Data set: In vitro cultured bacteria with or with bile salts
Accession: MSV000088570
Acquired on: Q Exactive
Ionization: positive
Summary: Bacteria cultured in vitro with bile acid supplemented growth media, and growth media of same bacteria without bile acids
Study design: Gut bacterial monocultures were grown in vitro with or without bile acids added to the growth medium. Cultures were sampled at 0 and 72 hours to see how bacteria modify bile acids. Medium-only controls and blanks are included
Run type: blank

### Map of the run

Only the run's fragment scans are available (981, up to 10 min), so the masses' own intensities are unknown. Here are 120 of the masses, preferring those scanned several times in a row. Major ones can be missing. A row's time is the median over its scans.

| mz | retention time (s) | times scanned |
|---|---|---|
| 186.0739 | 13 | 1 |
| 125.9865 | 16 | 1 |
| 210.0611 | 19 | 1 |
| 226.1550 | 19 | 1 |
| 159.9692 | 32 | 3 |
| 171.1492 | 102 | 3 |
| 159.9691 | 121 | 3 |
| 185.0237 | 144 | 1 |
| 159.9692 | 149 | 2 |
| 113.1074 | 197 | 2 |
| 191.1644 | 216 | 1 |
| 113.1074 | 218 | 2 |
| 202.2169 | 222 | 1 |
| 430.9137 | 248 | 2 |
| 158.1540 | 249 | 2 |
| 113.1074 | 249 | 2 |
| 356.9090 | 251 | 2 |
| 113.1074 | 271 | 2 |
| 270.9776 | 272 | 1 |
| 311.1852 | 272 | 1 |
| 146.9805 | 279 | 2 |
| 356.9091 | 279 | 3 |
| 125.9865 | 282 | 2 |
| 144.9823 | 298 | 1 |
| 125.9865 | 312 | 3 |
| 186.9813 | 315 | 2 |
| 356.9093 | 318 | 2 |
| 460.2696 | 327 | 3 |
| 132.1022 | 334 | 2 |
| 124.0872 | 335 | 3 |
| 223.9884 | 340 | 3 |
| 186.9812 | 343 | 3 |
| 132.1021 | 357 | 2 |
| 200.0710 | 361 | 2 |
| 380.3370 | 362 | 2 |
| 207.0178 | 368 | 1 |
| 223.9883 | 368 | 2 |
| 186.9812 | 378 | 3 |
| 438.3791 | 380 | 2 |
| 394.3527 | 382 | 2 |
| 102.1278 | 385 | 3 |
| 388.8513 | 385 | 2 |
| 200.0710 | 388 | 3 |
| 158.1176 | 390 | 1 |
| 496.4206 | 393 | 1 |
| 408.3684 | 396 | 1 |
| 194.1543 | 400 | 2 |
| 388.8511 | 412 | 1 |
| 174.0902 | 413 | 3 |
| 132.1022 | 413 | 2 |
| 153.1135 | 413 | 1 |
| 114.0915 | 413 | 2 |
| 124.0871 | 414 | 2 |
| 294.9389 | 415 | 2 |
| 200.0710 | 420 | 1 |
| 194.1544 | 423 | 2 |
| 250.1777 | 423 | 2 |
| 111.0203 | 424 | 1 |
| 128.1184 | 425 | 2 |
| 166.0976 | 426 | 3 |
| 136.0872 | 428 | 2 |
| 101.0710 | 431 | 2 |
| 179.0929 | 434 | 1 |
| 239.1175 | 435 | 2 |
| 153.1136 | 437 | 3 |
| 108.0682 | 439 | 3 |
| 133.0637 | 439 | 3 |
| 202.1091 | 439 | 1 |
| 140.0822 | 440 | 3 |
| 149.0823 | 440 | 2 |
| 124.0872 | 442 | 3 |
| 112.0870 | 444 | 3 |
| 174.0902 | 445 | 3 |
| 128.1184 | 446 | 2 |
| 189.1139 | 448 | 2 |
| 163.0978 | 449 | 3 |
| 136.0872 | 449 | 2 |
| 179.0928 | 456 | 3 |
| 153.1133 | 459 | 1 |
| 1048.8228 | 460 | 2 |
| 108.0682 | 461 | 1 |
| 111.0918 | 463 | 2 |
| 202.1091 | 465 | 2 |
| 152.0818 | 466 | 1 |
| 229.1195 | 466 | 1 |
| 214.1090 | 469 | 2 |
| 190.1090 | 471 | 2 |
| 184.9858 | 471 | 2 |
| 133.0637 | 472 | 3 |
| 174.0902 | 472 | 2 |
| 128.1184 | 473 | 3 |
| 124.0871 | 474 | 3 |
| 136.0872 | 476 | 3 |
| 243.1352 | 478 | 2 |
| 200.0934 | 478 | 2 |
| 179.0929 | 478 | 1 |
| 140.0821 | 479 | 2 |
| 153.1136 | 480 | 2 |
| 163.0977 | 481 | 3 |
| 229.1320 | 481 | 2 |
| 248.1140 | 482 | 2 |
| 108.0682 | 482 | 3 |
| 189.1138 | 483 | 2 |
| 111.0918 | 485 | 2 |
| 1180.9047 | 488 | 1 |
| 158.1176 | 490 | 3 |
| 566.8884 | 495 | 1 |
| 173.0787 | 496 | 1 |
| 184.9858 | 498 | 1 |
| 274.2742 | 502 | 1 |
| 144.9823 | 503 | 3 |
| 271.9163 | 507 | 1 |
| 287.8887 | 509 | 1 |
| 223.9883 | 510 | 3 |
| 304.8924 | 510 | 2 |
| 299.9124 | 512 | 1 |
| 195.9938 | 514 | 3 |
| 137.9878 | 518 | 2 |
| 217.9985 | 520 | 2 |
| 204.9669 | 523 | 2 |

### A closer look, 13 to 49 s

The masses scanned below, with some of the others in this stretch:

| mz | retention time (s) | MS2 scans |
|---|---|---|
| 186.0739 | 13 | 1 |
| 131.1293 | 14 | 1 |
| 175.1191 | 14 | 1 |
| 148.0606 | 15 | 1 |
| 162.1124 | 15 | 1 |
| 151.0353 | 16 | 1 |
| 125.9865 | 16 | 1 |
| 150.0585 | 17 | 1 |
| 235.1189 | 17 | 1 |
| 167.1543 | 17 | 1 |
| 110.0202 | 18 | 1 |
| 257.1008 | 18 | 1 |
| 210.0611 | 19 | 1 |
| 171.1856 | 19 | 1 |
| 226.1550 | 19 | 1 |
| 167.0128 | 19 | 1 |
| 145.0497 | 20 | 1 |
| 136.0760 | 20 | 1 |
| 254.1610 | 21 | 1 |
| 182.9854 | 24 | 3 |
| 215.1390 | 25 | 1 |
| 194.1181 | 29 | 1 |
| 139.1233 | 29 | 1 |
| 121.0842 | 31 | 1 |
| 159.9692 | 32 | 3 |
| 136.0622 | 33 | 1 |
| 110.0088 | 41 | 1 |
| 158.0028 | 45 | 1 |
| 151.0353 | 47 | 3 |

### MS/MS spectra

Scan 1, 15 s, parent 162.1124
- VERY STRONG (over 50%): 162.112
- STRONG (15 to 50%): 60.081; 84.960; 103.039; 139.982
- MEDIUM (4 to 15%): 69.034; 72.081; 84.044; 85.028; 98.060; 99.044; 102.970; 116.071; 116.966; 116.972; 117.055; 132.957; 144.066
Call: Ion formula C7H16NO3+; adduct and structure open.

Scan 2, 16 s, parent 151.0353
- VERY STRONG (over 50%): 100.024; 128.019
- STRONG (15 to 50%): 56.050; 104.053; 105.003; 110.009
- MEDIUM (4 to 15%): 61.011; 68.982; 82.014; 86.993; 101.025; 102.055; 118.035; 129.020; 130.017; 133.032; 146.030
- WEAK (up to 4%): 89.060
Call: Probably not a sample metabolite as such: magnesium adduct ion, MgC5H7N2O2+.

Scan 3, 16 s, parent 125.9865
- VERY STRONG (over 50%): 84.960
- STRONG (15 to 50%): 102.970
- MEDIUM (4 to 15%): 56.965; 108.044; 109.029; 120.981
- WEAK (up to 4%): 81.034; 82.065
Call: Probably not a sample metabolite as such: calcium adduct ion, CaC3H4NO2+.

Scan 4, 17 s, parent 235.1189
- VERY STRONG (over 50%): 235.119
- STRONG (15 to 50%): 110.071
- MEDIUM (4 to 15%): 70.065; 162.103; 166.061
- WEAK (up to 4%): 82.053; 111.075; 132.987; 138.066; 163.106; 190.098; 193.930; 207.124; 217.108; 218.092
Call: [M+H]+, C11H14N4O2, O=C1NC(Cc2cnc[nH]2)C(=O)N2CCCC12, Cyclo(his-pro) [level 2]. Belongs to Organic acids and derivatives > Carboxylic acids and derivatives.
Peak formulas, by exact mass:
70.065 C4H8N+
110.071 C5H8N3+
138.066 C6H8N3O+ (C5H7NO lost)
162.103 C9H12N3+ (C2H3NO2 lost)
166.061 C7H8N3O2+ (C4H7N lost)
190.098 C10H12N3O+ (CH3NO lost)
207.124 C10H15N4O+ (CO lost)
217.108 C11H13N4O+ (H2O lost)
235.119 precursor

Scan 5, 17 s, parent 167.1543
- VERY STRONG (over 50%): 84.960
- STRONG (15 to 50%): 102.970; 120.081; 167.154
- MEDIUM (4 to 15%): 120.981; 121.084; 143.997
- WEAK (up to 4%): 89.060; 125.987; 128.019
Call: Ion formula probably C10H19N2+. The call may need more than this one scan. Much of the strong signal is not assigned to this ion.

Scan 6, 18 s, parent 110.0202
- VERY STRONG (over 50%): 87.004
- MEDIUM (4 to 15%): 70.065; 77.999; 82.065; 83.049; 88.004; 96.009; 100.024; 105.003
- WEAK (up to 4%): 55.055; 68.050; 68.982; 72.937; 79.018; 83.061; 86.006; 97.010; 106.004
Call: Likely inorganic or metal-containing ion.

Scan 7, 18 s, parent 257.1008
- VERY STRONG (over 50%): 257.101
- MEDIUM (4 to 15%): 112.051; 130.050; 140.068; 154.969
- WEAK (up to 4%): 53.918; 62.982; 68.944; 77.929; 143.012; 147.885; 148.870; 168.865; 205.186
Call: Appears at about the same time as scan 4, and the two masses fit one molecule, C11H14N4O2, as [M+H]+ there and [M+Na]+ here. The ion is then C11H14N4NaO2+.

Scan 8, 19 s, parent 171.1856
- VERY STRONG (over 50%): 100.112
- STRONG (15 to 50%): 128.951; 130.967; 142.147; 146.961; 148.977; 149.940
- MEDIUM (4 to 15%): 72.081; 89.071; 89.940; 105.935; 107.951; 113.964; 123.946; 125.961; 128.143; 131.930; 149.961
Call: Ion C10H23N2+, likely [M+H]+ of C10H22N2; structure open. Much of the strong signal is not assigned to this ion.

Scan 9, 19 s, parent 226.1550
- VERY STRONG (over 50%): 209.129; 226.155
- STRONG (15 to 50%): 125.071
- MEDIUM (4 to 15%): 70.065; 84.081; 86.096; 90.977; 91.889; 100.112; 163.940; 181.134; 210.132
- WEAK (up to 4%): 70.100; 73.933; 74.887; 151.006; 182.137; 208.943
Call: Ion C11H20N3O2+, likely [M+H]+ of C11H19N3O2; structure open.
Structure candidates for C11H19N3O2 [M+H]+, most likely first:
NCCCCC1NC(=O)C2CCCN2C1=O, p=0.35
something else, p=0.65
Peak formulas, by exact mass:
70.065 C4H8N+
84.081 C5H10N+
86.096 C5H12N+
100.112 C6H14N+
125.071 C6H9N2O+
181.134 C10H17N2O+ (CH3NO lost)
209.129 C11H17N2O2+ (NH3 lost)
226.155 precursor

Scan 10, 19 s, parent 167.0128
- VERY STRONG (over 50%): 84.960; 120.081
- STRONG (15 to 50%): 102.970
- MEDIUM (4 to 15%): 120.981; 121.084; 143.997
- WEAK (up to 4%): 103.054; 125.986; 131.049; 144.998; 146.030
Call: Probably not a sample metabolite as such: calcium adduct ion, CaC5H7N2O2+.

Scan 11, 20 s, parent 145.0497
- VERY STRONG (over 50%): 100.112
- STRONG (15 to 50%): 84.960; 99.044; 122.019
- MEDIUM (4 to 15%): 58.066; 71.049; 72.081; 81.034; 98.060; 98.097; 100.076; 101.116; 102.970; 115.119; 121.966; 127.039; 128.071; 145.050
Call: Ion formula C6H9O4+; adduct and structure open. Much of the strong signal is not assigned to this ion.

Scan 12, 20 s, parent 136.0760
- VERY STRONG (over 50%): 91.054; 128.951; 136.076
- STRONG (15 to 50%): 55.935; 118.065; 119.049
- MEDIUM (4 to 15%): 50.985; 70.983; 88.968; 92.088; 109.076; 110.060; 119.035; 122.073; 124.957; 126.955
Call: Ion formula C8H10NO+; adduct and structure open. A better scan would help confirm this.
Peak formulas, by exact mass:
91.054 C7H7+ (CH3NO lost)
110.060 C6H8NO+ (C2H2 lost)
118.065 C8H8N+ (H2O lost)
119.049 C8H7O+ (NH3 lost)
136.076 precursor

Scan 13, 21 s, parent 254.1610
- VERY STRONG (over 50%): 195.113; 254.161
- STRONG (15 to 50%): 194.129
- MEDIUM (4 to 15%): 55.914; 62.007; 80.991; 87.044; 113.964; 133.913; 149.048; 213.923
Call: Ion C11H20N5O2+, likely [M+H]+ of C11H19N5O2; structure open. A better scan would help confirm this.
Structure candidates for C11H19N5O2 [M+H]+, most likely first:
Verpacamide A, NC(N)=NCCCC1NC(=O)C2CCCN2C1=O, p=0.19
something else, p=0.81
Peak formulas, by exact mass:
87.044 C4H7O2+
149.048 C8H7NO2+•
194.129 C10H16N3O+ (CH4N2O lost)
195.113 C10H15N2O2+ (CH5N3 lost)
254.161 precursor

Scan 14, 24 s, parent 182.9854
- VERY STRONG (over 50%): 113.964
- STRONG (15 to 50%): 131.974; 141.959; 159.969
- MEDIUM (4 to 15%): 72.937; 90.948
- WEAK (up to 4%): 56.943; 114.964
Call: Likely inorganic or metal-containing ion.

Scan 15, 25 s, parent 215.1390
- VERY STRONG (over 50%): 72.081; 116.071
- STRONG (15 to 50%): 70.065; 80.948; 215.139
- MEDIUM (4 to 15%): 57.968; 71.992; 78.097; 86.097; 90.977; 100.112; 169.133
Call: [M+H]+ of C10H18N2O3; probably Valylproline, CC(C)C(N)C(=O)N1CCCC1C(=O)O or a near isomer. Likely class: Carboxylic acids and derivatives.
Peak formulas, by exact mass:
70.065 C4H8N+
72.081 C4H10N+
86.097 C5H12N+
100.112 C6H14N+
116.071 C5H10NO2+ (C5H9NO lost)
169.133 C9H17N2O+ (CH2O2 lost)
215.139 precursor

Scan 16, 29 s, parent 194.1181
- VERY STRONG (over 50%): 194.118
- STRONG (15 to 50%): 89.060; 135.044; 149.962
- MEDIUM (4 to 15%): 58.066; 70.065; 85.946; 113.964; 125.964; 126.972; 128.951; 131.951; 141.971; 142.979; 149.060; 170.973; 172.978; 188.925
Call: Ion formula probably C11H16NO2+. A better scan would help confirm this.

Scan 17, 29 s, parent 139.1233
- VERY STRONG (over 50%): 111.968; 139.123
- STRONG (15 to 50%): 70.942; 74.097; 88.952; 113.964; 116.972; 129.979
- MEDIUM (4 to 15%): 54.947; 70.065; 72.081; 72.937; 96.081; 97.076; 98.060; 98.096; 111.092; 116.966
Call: Ion formula probably C8H15N2+. The call may need more than this one scan. Much of the strong signal is not assigned to this ion.

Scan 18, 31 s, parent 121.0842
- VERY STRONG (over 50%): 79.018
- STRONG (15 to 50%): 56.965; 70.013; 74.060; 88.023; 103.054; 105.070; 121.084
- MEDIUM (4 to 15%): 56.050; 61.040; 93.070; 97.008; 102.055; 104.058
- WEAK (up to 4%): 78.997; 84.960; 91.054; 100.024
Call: Ion formula probably C8H10N+. What was isolated is the M+1 isotope of that ion.

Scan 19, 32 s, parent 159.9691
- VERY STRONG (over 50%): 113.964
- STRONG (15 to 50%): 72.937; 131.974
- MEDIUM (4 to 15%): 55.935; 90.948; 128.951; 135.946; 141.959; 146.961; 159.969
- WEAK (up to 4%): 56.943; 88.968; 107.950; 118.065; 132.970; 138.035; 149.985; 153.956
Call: Likely inorganic or metal-containing ion.

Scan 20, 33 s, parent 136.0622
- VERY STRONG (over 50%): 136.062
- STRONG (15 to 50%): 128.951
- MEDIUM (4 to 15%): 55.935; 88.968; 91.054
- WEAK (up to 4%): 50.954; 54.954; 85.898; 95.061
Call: Ion formula probably C5H6N5+.

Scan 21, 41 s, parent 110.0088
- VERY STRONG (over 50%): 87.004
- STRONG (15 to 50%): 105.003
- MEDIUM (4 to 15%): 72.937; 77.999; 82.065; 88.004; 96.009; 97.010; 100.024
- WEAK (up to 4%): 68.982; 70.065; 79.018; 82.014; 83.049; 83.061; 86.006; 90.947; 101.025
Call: Probably not a sample metabolite as such: magnesium adduct ion, MgC3H4NO2+.

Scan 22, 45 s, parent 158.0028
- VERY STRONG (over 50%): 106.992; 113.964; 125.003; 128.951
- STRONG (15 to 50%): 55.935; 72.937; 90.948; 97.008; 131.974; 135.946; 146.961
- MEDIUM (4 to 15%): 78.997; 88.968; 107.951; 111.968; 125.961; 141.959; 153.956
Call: Likely inorganic or metal-containing ion. A better scan would help confirm this.

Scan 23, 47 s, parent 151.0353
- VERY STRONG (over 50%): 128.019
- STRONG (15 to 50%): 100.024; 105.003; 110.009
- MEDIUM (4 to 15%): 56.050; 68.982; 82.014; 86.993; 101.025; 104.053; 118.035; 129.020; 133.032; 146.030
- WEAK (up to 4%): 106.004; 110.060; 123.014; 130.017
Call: Probably not a sample metabolite as such: magnesium adduct ion, MgC5H7N2O2+.

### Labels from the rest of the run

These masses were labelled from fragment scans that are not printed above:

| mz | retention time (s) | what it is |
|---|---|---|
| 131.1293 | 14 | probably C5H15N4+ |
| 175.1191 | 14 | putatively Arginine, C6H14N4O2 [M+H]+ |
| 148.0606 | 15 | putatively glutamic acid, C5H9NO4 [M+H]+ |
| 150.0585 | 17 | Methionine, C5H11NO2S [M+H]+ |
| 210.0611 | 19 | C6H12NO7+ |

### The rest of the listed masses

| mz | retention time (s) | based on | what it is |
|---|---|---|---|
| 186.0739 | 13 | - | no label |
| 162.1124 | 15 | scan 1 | probably C7H16NO3+ |
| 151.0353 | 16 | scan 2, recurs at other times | probably a magnesium adduct ion (perhaps background, or a peak's tail) |
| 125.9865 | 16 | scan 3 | probably a calcium adduct ion |
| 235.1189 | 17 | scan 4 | putatively Cyclo(his-pro), C11H14N4O2 [M+H]+ |
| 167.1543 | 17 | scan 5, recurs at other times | tentatively C10H19N2+ (the spectrum may be mixed) (perhaps background, or a peak's tail) |
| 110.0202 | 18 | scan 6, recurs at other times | probably an inorganic or metal-containing ion (perhaps background, or a peak's tail) |
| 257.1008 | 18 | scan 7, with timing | probably [M+Na]+ of the molecule that gives 235.1189 (putatively Cyclo(his-pro)) |
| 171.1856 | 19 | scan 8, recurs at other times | probably C10H22N2 [M+H]+ (the spectrum may be mixed) (perhaps background, or a peak's tail) |
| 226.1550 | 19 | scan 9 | probably C11H19N3O2 [M+H]+ |
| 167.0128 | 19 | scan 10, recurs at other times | probably a calcium adduct ion (perhaps background, or a peak's tail) |
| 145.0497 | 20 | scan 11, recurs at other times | probably C6H9O4+ (the spectrum may be mixed) (perhaps background, or a peak's tail) |
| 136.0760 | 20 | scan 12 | probably C8H10NO+ |
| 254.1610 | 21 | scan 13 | probably C11H19N5O2 [M+H]+ |
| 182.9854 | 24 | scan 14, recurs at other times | probably an inorganic or metal-containing ion (perhaps background, or a peak's tail) |
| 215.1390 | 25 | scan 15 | likely Valylproline or an isomer, C10H18N2O3 [M+H]+ |
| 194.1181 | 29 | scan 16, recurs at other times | tentatively C11H16NO2+ (perhaps background, or a peak's tail) |
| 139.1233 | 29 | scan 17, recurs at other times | tentatively C8H15N2+ (the spectrum may be mixed) (perhaps background, or a peak's tail) |
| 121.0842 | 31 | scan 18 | perhaps an isotope peak of C8H10N+ |
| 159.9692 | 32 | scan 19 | probably an inorganic or metal-containing ion |
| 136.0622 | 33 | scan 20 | tentatively C5H6N5+ |
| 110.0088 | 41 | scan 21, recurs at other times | probably a magnesium adduct ion (perhaps background, or a peak's tail) |
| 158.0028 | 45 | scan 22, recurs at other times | probably an inorganic or metal-containing ion (perhaps background, or a peak's tail) |
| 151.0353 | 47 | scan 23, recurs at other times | probably a magnesium adduct ion (perhaps background, or a peak's tail) |

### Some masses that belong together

- At 17 s, 2 masses probably come from one molecule, putatively Cyclo(his-pro) (C11H14N4O2): 235.1189 [M+H]+ and 257.1008 [M+Na]+.